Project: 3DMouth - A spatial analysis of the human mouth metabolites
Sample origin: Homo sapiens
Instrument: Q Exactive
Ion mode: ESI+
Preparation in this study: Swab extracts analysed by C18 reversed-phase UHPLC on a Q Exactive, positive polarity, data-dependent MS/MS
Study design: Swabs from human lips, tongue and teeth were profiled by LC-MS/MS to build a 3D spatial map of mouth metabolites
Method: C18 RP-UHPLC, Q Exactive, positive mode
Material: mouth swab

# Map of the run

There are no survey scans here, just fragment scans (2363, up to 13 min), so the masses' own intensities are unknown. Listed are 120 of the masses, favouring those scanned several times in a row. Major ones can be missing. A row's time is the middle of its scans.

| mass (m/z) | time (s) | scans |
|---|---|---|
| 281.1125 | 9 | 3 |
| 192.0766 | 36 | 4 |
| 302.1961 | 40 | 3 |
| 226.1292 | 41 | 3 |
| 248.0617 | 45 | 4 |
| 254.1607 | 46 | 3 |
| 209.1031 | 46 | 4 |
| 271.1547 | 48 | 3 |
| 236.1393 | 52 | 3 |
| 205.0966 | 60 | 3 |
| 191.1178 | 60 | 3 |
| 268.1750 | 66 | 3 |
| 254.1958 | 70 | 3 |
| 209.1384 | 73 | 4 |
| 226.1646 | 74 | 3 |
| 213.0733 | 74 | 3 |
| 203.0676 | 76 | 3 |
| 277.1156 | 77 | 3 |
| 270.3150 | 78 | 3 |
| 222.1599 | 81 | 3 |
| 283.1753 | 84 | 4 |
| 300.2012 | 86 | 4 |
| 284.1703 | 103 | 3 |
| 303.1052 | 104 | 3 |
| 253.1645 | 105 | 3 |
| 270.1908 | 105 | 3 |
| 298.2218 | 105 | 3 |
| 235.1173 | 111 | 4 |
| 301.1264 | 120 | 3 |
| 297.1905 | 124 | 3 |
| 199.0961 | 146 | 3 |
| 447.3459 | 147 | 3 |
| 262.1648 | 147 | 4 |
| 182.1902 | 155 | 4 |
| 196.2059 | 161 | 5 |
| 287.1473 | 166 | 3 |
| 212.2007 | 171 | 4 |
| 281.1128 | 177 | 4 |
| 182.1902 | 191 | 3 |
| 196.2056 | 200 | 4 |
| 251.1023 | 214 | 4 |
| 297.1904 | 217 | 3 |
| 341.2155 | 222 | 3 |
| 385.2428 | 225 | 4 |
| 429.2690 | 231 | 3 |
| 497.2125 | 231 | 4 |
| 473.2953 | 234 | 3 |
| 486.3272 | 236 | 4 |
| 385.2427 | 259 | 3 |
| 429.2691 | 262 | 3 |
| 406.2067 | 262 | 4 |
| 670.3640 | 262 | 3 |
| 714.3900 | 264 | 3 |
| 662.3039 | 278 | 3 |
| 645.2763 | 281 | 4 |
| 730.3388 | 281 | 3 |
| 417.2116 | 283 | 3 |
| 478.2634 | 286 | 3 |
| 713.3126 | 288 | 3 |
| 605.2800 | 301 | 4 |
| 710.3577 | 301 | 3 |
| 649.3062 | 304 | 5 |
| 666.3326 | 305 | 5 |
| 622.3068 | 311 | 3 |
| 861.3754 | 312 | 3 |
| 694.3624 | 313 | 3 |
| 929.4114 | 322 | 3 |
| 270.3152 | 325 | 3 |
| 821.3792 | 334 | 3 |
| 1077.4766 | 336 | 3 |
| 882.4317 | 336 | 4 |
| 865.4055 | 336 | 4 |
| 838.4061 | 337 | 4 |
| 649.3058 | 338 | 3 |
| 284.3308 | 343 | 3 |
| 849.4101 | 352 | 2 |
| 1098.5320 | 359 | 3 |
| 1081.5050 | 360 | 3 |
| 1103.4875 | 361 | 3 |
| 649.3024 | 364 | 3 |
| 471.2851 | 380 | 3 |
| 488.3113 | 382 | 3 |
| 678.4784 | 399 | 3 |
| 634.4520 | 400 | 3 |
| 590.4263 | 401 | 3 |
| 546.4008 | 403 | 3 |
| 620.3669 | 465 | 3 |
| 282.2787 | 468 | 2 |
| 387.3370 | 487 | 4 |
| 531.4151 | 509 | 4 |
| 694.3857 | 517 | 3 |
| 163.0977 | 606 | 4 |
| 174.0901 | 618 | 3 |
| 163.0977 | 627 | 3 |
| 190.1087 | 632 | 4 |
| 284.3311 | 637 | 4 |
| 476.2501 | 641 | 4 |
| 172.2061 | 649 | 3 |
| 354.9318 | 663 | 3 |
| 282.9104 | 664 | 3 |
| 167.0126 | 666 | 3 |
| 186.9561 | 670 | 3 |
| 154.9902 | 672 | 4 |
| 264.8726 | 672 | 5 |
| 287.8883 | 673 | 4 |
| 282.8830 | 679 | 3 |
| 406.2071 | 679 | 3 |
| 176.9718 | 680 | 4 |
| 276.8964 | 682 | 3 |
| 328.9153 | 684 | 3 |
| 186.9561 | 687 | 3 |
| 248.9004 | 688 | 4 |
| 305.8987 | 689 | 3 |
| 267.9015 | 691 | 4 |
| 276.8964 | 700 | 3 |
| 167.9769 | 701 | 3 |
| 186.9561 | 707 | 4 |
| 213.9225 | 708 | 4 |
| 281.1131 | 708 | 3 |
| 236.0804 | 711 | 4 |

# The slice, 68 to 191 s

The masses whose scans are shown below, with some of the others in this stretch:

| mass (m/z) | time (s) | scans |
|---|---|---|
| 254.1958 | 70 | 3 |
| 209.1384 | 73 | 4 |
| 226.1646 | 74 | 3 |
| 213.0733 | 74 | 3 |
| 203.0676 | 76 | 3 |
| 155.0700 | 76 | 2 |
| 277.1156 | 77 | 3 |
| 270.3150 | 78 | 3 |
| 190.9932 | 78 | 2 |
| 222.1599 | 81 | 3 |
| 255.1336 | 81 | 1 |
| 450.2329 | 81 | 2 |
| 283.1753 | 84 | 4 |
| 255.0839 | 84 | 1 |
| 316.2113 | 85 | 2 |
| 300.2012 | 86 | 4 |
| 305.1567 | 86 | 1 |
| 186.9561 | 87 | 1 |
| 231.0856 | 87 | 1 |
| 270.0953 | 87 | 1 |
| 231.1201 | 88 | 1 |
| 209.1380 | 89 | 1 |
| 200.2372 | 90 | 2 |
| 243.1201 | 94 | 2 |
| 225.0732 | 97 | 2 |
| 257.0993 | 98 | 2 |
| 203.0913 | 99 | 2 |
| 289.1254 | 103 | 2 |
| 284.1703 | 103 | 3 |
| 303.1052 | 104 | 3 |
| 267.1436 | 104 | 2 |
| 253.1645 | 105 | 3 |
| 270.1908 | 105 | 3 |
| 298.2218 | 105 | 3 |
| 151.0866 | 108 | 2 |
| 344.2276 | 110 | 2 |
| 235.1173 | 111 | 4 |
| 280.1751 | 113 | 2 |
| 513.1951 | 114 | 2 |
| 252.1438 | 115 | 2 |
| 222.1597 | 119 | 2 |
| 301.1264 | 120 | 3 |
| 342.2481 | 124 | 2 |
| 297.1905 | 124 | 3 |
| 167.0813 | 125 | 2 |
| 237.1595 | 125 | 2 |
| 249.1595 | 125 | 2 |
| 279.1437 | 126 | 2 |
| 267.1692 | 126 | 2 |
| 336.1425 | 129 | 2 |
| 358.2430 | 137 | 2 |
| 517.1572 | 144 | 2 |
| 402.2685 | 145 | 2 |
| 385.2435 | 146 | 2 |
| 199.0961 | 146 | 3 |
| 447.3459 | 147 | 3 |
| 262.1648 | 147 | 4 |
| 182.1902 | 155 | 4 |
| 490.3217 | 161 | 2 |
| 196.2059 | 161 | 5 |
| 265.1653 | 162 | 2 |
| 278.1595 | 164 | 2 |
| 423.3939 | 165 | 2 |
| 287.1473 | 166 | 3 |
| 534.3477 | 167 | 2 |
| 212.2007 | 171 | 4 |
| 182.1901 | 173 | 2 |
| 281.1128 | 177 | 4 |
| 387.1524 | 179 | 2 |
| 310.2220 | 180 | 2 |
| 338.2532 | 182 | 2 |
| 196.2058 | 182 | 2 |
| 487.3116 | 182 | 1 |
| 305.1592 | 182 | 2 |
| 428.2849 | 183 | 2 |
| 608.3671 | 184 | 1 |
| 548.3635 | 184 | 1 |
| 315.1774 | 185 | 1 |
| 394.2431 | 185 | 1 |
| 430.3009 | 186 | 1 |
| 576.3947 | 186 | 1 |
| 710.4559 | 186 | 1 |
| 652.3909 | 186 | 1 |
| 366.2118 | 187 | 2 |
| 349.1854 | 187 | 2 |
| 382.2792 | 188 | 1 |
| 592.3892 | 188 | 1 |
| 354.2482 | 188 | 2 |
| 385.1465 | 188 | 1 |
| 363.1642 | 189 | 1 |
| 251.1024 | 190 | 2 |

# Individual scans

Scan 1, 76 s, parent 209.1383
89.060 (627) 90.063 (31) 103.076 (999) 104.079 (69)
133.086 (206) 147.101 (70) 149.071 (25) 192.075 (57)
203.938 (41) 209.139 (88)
[M+H]+ of C9H20O5, probably COCCOCCOCCOCCO. (p = 0.74).
Fragment ions: 209.139: C9H21O5+ (precursor) | 147.101: C7H15O3+ from *CCOCCOCCOC | 103.076: C5H11O2+ from *CCOCCOC | 89.060: C4H9O2+ loss of C5H12O3
Chance of each structure for C9H20O5 [M+H]+: COCCOCCOCCOCCO: 0.74 | not listed: 0.26

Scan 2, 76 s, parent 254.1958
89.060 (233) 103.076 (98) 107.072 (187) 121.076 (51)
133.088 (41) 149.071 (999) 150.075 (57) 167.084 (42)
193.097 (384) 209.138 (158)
Tentative composition C11H28NO5+. This scan alone may not settle the call. Some main peaks are unassigned, so the spectrum may be mixed.

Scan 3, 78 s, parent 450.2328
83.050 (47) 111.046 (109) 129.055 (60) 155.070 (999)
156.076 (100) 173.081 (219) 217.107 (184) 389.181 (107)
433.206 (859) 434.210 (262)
[M+NH4]+ of C20H32O10, probably 1,4,7,14,17,20-hexaoxacyclohexacosane-8,13,21,26-tetrone, O=C1CCCCC(=O)OCCOCCOC(=O)CCCCC(=O)OCCOCCO1. (p = 0.74). Class: Carboxylic acids and derivatives.
Fragment ions: 433.206: C20H33O10+ loss of NH3 | 389.181: C18H29O9+ loss of C2H7NO | 217.107: C10H17O5+ | 173.081: C8H13O4+ | 129.055: C6H9O3+ | 111.046: C6H7O2+ | 83.050: C5H7O+
Chance of each structure for C20H32O10 [M+NH4]+: 1,4,7,14,17,20-hexaoxacyclohexacosane-8,13,21,26-tetrone, O=C1CCCCC(=O)OCCOCCOC(=O)CCCCC(=O)OCCOCCO1: 0.74 | not listed: 0.26

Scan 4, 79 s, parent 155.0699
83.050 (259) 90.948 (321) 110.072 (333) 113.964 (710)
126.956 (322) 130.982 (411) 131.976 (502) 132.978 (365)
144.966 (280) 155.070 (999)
Tentative composition C8H11O3+. This scan alone may not settle the call. Some main peaks are unassigned, so the spectrum may be mixed.

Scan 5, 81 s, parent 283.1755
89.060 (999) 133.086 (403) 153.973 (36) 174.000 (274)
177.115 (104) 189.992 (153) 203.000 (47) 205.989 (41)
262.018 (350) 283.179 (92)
[M+H]+ of C12H26O7; best candidate, uncertain: Hexaethylene glycol, OCCOCCOCCOCCOCCOCCO. (p = 0.69). Class: Organooxygen compounds.
Fragment ions: 283.179: C12H27O7+ (precursor) | 89.060: C4H9O2+ loss of C8H18O5
Chance of each structure for C12H26O7 [M+H]+: Hexaethylene glycol, OCCOCCOCCOCCOCCOCCO: 0.69 | not listed: 0.31

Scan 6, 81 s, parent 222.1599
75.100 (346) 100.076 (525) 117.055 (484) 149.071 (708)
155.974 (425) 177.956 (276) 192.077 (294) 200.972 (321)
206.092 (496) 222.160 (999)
Ion C12H20N3O+, likely [M+H]+ of C12H19N3O; structure open. Some main peaks are unassigned, so the spectrum may be mixed.

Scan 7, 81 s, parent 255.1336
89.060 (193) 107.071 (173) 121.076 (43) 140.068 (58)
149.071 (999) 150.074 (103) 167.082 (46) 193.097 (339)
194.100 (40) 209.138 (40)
[M+H]+ of C12H18N2O4; a weak lead is Cc1ccc(NC(=O)OCCOCCO)cc1N or something close to it. (p = 0.51). Class: Benzene and substituted derivatives.
Fragment ions: 193.097: C10H13N2O2+ loss of C2H6O2 | 167.082: C8H11N2O2+ loss of C4H8O2 | 149.071: C8H9N2O+ loss of C4H10O3 | 121.076: C7H9N2+ loss of C5H10O4 | 107.071: C4H11O3+ loss of C8H8N2O | 89.060: C4H9O2+ loss of C8H10N2O2
Chance of each structure for C12H18N2O4 [M+H]+: Cc1ccc(NC(=O)OCCOCCO)cc1N: 0.39 | Cc1ccc(N)cc1NC(=O)OCCOCCO: 0.21 | Cc1c(N)cccc1NC(=O)OCCOCCO: 0.15 | not listed: 0.25

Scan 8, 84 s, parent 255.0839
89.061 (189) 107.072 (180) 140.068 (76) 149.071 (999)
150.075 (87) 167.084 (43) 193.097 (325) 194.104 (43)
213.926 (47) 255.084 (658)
Tentative composition C10H16NaO6+. Another ion of the same compound would help confirm this. Some main peaks are unassigned, so the spectrum may be mixed.

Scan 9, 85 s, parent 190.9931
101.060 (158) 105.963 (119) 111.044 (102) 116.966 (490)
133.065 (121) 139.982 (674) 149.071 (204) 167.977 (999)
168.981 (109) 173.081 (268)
Reads as inorganic or metal-containing ion. (p = 0.80)

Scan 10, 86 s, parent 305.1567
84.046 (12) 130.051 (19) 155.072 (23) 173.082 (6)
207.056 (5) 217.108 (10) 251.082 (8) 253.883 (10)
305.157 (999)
Elutes with scan 5, and the two masses fit one molecule, C12H26O7, as [M+H]+ there and [M+Na]+ here. That would make the ion C12H26NaO7+.

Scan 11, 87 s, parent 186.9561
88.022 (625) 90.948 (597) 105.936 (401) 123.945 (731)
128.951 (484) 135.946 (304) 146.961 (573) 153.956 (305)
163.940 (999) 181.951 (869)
Reads as inorganic or metal-containing ion. (p = 0.80)

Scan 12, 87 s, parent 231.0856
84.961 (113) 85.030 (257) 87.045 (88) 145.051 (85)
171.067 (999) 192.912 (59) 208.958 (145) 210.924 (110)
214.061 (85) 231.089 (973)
Candidate ion formulas, none certain: C11H11N4O2+, score 0.60. The first would be C11H10N4O2 as [M+H]+. If C11H11N4O2+: fragment formulas: 214.061 C11H8N3O2+, 171.067 C9H7N4+, 145.051 C7H5N4+, 87.045 C4H7O2+, 85.030 C4H5O2+.

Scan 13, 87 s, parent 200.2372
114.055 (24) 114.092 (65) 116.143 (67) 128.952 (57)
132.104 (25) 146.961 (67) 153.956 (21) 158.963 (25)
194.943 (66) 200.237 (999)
Tentative composition C13H30N+. This scan alone may not settle the call.

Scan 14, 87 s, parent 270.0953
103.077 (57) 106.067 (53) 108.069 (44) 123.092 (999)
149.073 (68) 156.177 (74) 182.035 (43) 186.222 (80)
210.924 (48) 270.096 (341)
Low-mass fragments fit 123.092 C7H11N2+, 103.077 C5H11O2+.

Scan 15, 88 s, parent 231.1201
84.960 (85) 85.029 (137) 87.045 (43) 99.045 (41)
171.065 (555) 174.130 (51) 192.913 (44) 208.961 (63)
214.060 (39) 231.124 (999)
No confident match or formula.

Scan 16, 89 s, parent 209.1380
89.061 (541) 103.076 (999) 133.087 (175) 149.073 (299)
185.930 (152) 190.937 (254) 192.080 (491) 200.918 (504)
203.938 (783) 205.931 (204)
[M+H]+ of C9H20O5; a weak lead is COCCOCCOCCOCCO or something close to it. Some main peaks are unassigned, so the spectrum may be mixed.

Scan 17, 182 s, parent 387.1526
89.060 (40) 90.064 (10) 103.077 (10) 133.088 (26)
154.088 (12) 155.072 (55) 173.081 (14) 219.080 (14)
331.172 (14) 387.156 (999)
Tentative composition C18H24N2NaO6+. Another ion of the same compound would help confirm this. (p = 0.68).
Fragment ions: 387.156: C18H24N2NaO6+ (precursor) | 173.081: C8H13O4+ | 103.077: C5H11O2+ | 89.060: C4H9O2+

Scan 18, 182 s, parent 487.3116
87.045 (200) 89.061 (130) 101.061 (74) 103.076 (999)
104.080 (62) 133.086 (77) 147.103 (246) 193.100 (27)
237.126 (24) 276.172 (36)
[M+H]+ of C22H46O11; best candidate, uncertain: COCCOCCOCCOCCOCCOCCOCCOCCOCCOCCOC. (p = 0.59).
Fragment ions: 103.076: C5H11O2+ | 101.061: C5H9O2+ | 89.061: C4H9O2+ | 87.045: C4H7O2+
Chance of each structure for C22H46O11 [M+H]+: COCCOCCOCCOCCOCCOCCOCCOCCOCCOCCOC: 0.59 | COCCOCCOCCOCCOCC(CO)COCCOCCOCCOCCOC: 0.03 | not listed: 0.38

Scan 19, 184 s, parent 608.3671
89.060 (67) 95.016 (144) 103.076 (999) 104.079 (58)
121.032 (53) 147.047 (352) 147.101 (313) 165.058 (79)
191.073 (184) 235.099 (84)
Tentative composition C26H58NO12S+. (p = 0.85).
Fragment ions: 235.099: C10H19O4S+ | 191.073: C8H15O3S+ | 165.058: C6H13O3S+ | 147.101: C7H15O3+ | 147.047: C6H11O2S+ | 121.032: C4H9O2S+ | 103.076: C5H11O2+ | 95.016: C2H7O2S+ | 89.060: C4H9O2+

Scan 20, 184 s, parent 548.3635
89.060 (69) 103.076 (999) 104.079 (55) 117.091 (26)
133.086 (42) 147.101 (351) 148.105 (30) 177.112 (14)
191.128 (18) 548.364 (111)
[M+NH4]+ of C24H50O12; best candidate, uncertain: COCCOCCOCCOCCOCCOCCOCCOCCOCCOCCOCCOC. (p = 0.56). Class: Organooxygen compounds.
Fragment ions: 548.364: C24H54NO12+ (precursor) | 147.101: C7H15O3+ | 103.076: C5H11O2+ | 89.060: C4H9O2+
Chance of each structure for C24H50O12 [M+NH4]+: COCCOCCOCCOCCOCCOCCOCCOCCOCCOCCOCCOC: 0.56 | not listed: 0.44

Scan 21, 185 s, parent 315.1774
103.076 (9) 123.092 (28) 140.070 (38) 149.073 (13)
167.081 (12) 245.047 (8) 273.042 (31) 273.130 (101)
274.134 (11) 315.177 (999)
The ion is C14H28NaO6+. Another ion of the same compound would help confirm this.

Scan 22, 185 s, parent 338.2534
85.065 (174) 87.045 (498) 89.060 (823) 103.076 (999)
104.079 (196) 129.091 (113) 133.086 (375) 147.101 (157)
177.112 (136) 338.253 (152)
Tentative composition C16H36NO6+. (p = 0.57).
Fragment ions: 338.253: C16H36NO6+ (precursor) | 177.112: C8H17O4+ loss of C8H19NO2 | 147.101: C7H15O3+ loss of C9H21NO3 | 129.091: C7H13O2+ | 103.076: C5H11O2+ | 89.060: C4H9O2+ | 87.045: C4H7O2+ | 85.065: C5H9O+
Chance of each structure for C16H32O6 [M+NH4]+: C=CCOCCOCCOCCOCCOCCOC(C)C: 0.13 | C=CCOCCOCCOCCOCCOCCOCCC (in silico): 0.09 | not listed: 0.78

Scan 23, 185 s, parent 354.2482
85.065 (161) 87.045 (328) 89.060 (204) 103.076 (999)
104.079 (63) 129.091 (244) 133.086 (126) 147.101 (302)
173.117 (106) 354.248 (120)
Ion C16H36NO7+, likely [M+NH4]+ of C16H32O7; structure open. (p = 0.88). Class: Organooxygen compounds.
Fragment ions: 354.248: C16H36NO7+ (precursor) | 173.117: C9H17O3+ | 147.101: C7H15O3+ | 129.091: C7H13O2+ | 103.076: C5H11O2+ | 89.060: C4H9O2+ | 87.045: C4H7O2+ | 85.065: C5H9O+

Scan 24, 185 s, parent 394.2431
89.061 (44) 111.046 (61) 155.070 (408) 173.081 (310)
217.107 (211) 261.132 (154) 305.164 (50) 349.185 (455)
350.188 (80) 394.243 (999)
Tentative composition C18H36NO8+. This scan alone may not settle the call. (p = 0.79).
Fragment ions: 394.243: C18H36NO8+ (precursor) | 349.185: C16H29O8+ loss of C2H7N | 261.132: C12H21O6+ loss of C6H15NO2 | 217.107: C10H17O5+ loss of C8H19NO3 | 173.081: C8H13O4+ | 111.046: C6H7O2+ | 89.061: C4H9O2+

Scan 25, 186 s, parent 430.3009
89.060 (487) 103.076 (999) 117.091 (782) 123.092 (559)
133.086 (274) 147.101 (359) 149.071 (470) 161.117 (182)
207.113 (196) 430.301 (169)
Ion C19H44NO9+, likely [M+NH4]+ of C19H40O9; structure open. (p = 0.77).
Fragment ions: 430.301: C19H44NO9+ (precursor) | 161.117: C8H17O3+ | 147.101: C7H15O3+ | 117.091: C6H13O2+ | 103.076: C5H11O2+ | 89.060: C4H9O2+

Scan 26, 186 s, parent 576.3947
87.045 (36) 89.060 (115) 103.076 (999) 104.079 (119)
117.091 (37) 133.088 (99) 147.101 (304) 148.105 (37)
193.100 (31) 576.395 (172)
Ion C26H58NO12+, likely [M+NH4]+ of C26H54O12; structure open. (p = 0.76). Class: Organooxygen compounds.
Fragment ions: 576.395: C26H58NO12+ (precursor) | 147.101: C7H15O3+ | 103.076: C5H11O2+ | 89.060: C4H9O2+
Chance of each structure for C26H54O12 [M+NH4]+: COCCOCCOCCOCCOCCOCCOCCOCCOCCOCCOCCOC(C)C: 0.47 | CCCOCCOCCOCCOCCOCCOCCOCCOCCOCCOCCOCCOC: 0.10 | CCOCCOCCOCCOCCOCCOCCOCCOCCOCCOCCOCCOCC: 0.03 | not listed: 0.40

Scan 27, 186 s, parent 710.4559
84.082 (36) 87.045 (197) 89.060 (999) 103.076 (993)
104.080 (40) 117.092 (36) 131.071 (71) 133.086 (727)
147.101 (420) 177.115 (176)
[M+NH4]+ of C31H64O16; best candidate, uncertain: COCCOCCOCCOCCOCCOCCOCCOCCOCCOCCOCCOCCOCCOCCOCCO. (p = 0.62). Class: Organooxygen compounds.
Fragment ions: 147.101: C7H15O3+ | 131.071: C6H11O3+ | 103.076: C5H11O2+ | 89.060: C4H9O2+ | 87.045: C4H7O2+
Chance of each structure for C31H64O16 [M+NH4]+: COCCOCCOCCOCCOCCOCCOCCOCCOCCOCCOCCOCCOCCOCCOCCO: 0.62 | not listed: 0.38

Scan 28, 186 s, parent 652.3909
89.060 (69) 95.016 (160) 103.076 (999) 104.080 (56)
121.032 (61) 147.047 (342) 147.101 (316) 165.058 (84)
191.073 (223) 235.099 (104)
Tentative composition C28H62NO13S+. (p = 0.53).
Fragment ions: 235.099: C10H19O4S+ | 191.073: C8H15O3S+ | 165.058: C6H13O3S+ | 147.101: C7H15O3+ | 147.047: C6H11O2S+ | 121.032: C4H9O2S+ | 103.076: C5H11O2+ | 95.016: C2H7O2S+ | 89.060: C4H9O2+

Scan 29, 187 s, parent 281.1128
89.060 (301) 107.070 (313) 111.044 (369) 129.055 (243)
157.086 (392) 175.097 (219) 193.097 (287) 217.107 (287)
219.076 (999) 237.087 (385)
The ion is C13H17N2O5+. (p = 0.94). Class: Benzene and substituted derivatives.
Fragment ions: 237.087: C11H13N2O4+ loss of C2H4O | 219.076: C11H11N2O3+ loss of C2H6O2 | 193.097: C10H13N2O2+ loss of C3H4O3 | 157.086: C8H13O3+ loss of C5H4N2O2 | 129.055: C6H9O3+ loss of C7H8N2O2 | 111.044: C6H7O2+ loss of C7H10N2O3 | 107.070: C4H11O3+ loss of C9H6N2O2 | 89.060: C4H9O2+ loss of C9H8N2O3

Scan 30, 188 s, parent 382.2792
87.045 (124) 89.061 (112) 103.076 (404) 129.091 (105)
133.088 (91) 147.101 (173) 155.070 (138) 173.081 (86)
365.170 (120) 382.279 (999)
Candidate ion formulas, none certain: C18H40NO7+, score 0.40. Low-mass fragments fit 89.061 C4H9O2+, 87.045 C4H7O2+.

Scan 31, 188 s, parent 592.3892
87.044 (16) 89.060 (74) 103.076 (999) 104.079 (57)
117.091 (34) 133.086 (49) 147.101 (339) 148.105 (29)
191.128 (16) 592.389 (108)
[M+NH4]+ of C26H54O13; best candidate, uncertain: COCCOCCOCCOCCOCCOCCOCCOCCOCCOCCOCCOCCOC. (p = 0.58). Class: Organooxygen compounds.
Fragment ions: 592.389: C26H58NO13+ (precursor) | 147.101: C7H15O3+ | 103.076: C5H11O2+ | 89.060: C4H9O2+
Chance of each structure for C26H54O13 [M+NH4]+: COCCOCCOCCOCCOCCOCCOCCOCCOCCOCCOCCOCCOC: 0.58 | not listed: 0.42

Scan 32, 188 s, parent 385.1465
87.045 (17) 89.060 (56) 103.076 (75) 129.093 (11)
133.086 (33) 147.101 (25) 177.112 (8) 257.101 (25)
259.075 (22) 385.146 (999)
Tentative composition C16H26NaO9+. Another ion of the same compound would help confirm this. (p = 0.67).
Fragment ions: 385.146: C16H26NaO9+ (precursor) | 177.112: C8H17O4+ | 147.101: C7H15O3+ | 129.093: C7H13O2+ | 103.076: C5H11O2+ | 89.060: C4H9O2+ | 87.045: C4H7O2+

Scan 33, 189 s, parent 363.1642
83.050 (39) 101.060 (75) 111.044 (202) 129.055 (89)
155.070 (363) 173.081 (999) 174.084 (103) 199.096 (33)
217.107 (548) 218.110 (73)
[M+H]+ of C16H26O9; best candidate, uncertain: O=C(O)CCCCC(=O)OCCOCCOC(=O)CCCCC(=O)O. (p = 0.57). Class: Carboxylic acids and derivatives.
Fragment ions: 217.107: C10H17O5+ loss of C6H10O4 | 173.081: C8H13O4+ loss of C8H14O5 | 129.055: C6H9O3+ | 111.044: C6H7O2+ | 101.060: C5H9O2+
Chance of each structure for C16H26O9 [M+H]+: O=C(O)CCCCC(=O)OCCOCCOC(=O)CCCCC(=O)O: 0.57 | not listed: 0.43

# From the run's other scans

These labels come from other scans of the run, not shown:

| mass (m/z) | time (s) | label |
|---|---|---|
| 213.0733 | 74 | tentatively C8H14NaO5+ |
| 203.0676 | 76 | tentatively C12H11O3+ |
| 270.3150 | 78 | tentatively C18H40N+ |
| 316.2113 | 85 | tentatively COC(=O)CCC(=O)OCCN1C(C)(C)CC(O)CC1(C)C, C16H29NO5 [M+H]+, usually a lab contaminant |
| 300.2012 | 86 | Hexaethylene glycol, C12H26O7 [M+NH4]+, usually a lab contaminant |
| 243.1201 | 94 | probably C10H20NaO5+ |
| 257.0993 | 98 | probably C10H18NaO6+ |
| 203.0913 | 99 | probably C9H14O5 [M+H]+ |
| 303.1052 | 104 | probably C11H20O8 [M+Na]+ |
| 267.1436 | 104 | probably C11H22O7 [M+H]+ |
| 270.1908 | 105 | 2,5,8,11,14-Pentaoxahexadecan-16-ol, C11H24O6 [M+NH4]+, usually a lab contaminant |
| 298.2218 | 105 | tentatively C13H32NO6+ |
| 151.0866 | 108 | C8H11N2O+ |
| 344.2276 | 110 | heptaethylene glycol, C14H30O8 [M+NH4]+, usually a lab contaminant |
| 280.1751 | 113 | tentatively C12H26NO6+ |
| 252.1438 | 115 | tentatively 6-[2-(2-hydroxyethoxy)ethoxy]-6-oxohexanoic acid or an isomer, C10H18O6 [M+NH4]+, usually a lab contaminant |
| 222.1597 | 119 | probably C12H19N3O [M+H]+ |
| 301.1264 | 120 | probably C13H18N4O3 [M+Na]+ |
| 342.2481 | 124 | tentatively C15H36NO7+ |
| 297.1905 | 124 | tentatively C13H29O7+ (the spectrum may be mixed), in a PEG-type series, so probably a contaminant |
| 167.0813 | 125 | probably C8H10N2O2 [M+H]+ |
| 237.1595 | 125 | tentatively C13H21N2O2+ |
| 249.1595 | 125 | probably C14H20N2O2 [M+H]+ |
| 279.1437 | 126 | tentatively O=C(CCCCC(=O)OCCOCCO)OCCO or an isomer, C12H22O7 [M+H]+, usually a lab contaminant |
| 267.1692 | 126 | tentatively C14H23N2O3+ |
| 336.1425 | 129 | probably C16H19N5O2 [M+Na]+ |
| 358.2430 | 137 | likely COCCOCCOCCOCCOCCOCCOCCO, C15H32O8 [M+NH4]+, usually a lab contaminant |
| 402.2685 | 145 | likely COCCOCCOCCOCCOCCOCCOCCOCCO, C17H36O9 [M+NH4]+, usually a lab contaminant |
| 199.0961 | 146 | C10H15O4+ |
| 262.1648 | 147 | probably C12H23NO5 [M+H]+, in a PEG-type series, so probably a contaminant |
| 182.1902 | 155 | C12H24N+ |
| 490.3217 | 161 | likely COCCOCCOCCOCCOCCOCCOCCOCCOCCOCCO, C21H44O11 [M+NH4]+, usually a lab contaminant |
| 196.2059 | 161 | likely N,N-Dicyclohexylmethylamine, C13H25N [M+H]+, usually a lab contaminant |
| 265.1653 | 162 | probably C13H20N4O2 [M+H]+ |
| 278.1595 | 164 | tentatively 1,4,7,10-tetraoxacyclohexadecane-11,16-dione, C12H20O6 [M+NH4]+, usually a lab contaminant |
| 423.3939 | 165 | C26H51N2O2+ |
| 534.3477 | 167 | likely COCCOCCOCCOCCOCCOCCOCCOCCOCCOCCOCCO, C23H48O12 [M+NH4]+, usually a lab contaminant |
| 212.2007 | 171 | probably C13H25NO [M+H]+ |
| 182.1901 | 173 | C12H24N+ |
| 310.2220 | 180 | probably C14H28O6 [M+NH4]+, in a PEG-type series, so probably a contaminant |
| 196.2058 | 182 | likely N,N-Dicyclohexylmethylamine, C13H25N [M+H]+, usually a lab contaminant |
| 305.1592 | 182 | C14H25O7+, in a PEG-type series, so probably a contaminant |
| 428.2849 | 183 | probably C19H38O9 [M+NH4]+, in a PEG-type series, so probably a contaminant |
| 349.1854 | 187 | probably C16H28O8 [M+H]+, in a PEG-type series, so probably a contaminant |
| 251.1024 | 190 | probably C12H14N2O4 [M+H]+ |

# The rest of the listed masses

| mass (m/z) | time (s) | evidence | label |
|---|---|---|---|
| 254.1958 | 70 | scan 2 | tentatively C11H28NO5+ (the spectrum may be mixed) |
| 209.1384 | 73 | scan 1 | likely COCCOCCOCCOCCO, C9H20O5 [M+H]+, usually a lab contaminant |
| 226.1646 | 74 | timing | probably [M+NH4]+ of the molecule that gives 209.1384 (likely COCCOCCOCCOCCO), usually a lab contaminant |
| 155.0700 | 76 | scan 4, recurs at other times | tentatively C8H11O3+ (the spectrum may be mixed) (perhaps background, or a peak's tail) |
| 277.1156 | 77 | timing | probably [M+Na]+ of the molecule that gives 255.1336 (tentatively Cc1ccc(NC(=O)OCCOCCO)cc1N or an isomer) |
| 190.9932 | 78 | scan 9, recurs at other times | probably an inorganic or metal-containing ion (perhaps background, or a peak's tail) |
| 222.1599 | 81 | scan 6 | probably C12H19N3O [M+H]+ (the spectrum may be mixed) |
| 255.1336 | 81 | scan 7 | tentatively Cc1ccc(NC(=O)OCCOCCO)cc1N or an isomer, C12H18N2O4 [M+H]+ |
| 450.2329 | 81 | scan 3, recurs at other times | likely 1,4,7,14,17,20-hexaoxacyclohexacosane-8,13,21,26-tetrone, C20H32O10 [M+NH4]+, usually a lab contaminant (perhaps background, or a peak's tail) |
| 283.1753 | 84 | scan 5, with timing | probably [M+H]+ of the molecule that gives 300.2012 (Hexaethylene glycol), usually a lab contaminant |
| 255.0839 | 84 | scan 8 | tentatively C10H16NaO6+ (the spectrum may be mixed) |
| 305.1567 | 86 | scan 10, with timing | probably [M+Na]+ of the molecule that gives 300.2012 (Hexaethylene glycol), usually a lab contaminant |
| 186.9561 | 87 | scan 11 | probably an inorganic or metal-containing ion |
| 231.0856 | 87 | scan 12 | no label |
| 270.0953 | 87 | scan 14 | no label |
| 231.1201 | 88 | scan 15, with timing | probably [M+Na]+ of the molecule that gives 209.1380 (tentatively COCCOCCOCCOCCO or an isomer), usually a lab contaminant |
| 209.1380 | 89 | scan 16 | tentatively COCCOCCOCCOCCO or an isomer, C9H20O5 [M+H]+ (the spectrum may be mixed), usually a lab contaminant |
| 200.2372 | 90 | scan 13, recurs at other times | tentatively C13H30N+ (perhaps background, or a peak's tail) |
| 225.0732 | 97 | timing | probably [M+Na]+ of the molecule that gives 203.0913 (C9H14O5) |
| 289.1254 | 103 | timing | probably [M+Na]+ of the molecule that gives 267.1436 (C11H22O7) |
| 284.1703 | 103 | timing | probably [M+NH4]+ of the molecule that gives 267.1436 (C11H22O7) |
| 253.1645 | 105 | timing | probably [M+H]+ of the molecule that gives 270.1908 (2,5,8,11,14-Pentaoxahexadecan-16-ol), usually a lab contaminant |
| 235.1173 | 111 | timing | probably [M+H]+ of the molecule that gives 252.1438 (C10H18O6), usually a lab contaminant |
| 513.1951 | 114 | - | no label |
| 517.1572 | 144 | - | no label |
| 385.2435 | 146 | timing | probably [M+H]+ of the molecule that gives 402.2685 (likely COCCOCCOCCOCCOCCOCCOCCOCCO), usually a lab contaminant |
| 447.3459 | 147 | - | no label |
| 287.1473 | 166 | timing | probably [M+Na]+ of the molecule that gives 265.1653 (C13H20N4O2) |
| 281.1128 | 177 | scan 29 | C13H17N2O5+ |
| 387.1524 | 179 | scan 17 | tentatively C18H24N2NaO6+ |
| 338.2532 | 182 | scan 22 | tentatively C16H36NO6+, in a PEG-type series, so probably a contaminant |
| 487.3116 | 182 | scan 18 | tentatively COCCOCCOCCOCCOCCOCCOCCOCCOCCOCCOC, C22H46O11 [M+H]+, usually a lab contaminant |
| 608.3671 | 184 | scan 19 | tentatively C26H58NO12S+, in a PEG-type series, so probably a contaminant |
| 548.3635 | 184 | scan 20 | tentatively COCCOCCOCCOCCOCCOCCOCCOCCOCCOCCOCCOC, C24H50O12 [M+NH4]+, usually a lab contaminant |
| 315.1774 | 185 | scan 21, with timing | probably [M+Na]+ of the molecule that gives 310.2220 (C14H28O6), in a PEG-type series, so probably a contaminant |
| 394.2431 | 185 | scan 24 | tentatively C18H36NO8+, in a PEG-type series, so probably a contaminant |
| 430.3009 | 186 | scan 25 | probably C19H40O9 [M+NH4]+, in a PEG-type series, so probably a contaminant |
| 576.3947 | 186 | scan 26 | probably C26H54O12 [M+NH4]+ |
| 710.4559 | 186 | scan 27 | tentatively COCCOCCOCCOCCOCCOCCOCCOCCOCCOCCOCCOCCOCCOCCOCCO, C31H64O16 [M+NH4]+, usually a lab contaminant |
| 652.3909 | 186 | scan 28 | tentatively C28H62NO13S+, in a PEG-type series, so probably a contaminant |
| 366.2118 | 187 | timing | probably [M+NH4]+ of the molecule that gives 349.1854 (C16H28O8), in a PEG-type series, so probably a contaminant |
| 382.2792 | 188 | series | probably a PEG-type polymer or detergent, in a series with steps of C2H4O |
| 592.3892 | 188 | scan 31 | tentatively COCCOCCOCCOCCOCCOCCOCCOCCOCCOCCOCCOCCOC, C26H54O13 [M+NH4]+, usually a lab contaminant |
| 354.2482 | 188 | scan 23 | probably C16H32O7 [M+NH4]+, in a PEG-type series, so probably a contaminant |
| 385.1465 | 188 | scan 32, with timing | probably [M+Na]+ of the molecule that gives 363.1642 (tentatively O=C(O)CCCCC(=O)OCCOCCOC(=O)CCCCC(=O)O), usually a lab contaminant |
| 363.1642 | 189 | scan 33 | tentatively O=C(O)CCCCC(=O)OCCOCCOC(=O)CCCCC(=O)O, C16H26O9 [M+H]+, usually a lab contaminant |

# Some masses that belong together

- At 73 s, 2 masses probably come from one molecule, likely COCCOCCOCCOCCO (C9H20O5), usually a lab contaminant: 209.1384 [M+H]+ and 226.1646 [M+NH4]+.
- At 81 s, 2 masses probably come from one molecule, tentatively Cc1ccc(NC(=O)OCCOCCO)cc1N or an isomer (C12H18N2O4): 255.1336 [M+H]+ and 277.1156 [M+Na]+.
- At 86 s, 3 masses probably come from one molecule, Hexaethylene glycol (C12H26O7), usually a lab contaminant: 300.2012 [M+NH4]+, 283.1753 [M+H]+ and 305.1567 [M+Na]+.
- At 89 s, 2 masses probably come from one molecule, tentatively COCCOCCOCCOCCO or an isomer (C9H20O5), usually a lab contaminant: 209.1380 [M+H]+ and 231.1201 [M+Na]+.
- At 99 s, 2 masses probably come from one molecule, C9H14O5: 203.0913 [M+H]+ and 225.0732 [M+Na]+.
- At 104 s, 3 masses probably come from one molecule, C11H22O7: 267.1436 [M+H]+, 289.1254 [M+Na]+ and 284.1703 [M+NH4]+.
- At 105 s, 2 masses probably come from one molecule, 2,5,8,11,14-Pentaoxahexadecan-16-ol (C11H24O6), usually a lab contaminant: 270.1908 [M+NH4]+ and 253.1645 [M+H]+.
- At 115 s, 2 masses probably come from one molecule, tentatively 6-[2-(2-hydroxyethoxy)ethoxy]-6-oxohexanoic acid or an isomer (C10H18O6), usually a lab contaminant: 252.1438 [M+NH4]+ and 235.1173 [M+H]+.
- At 145 s, 2 masses probably come from one molecule, likely COCCOCCOCCOCCOCCOCCOCCOCCO (C17H36O9), usually a lab contaminant: 402.2685 [M+NH4]+ and 385.2435 [M+H]+.
- At 162 s, 2 masses probably come from one molecule, C13H20N4O2: 265.1653 [M+H]+ and 287.1473 [M+Na]+.
- At 180 s, 2 masses probably come from one molecule, C14H28O6, in a PEG-type series, so probably a contaminant: 310.2220 [M+NH4]+ and 315.1774 [M+Na]+.
- At 187 s, 2 masses probably come from one molecule, C16H28O8, in a PEG-type series, so probably a contaminant: 349.1854 [M+H]+ and 366.2118 [M+NH4]+.
- At 189 s, 2 masses probably come from one molecule, tentatively O=C(O)CCCCC(=O)OCCOCCOC(=O)CCCCC(=O)O (C16H26O9), usually a lab contaminant: 363.1642 [M+H]+ and 385.1465 [M+Na]+.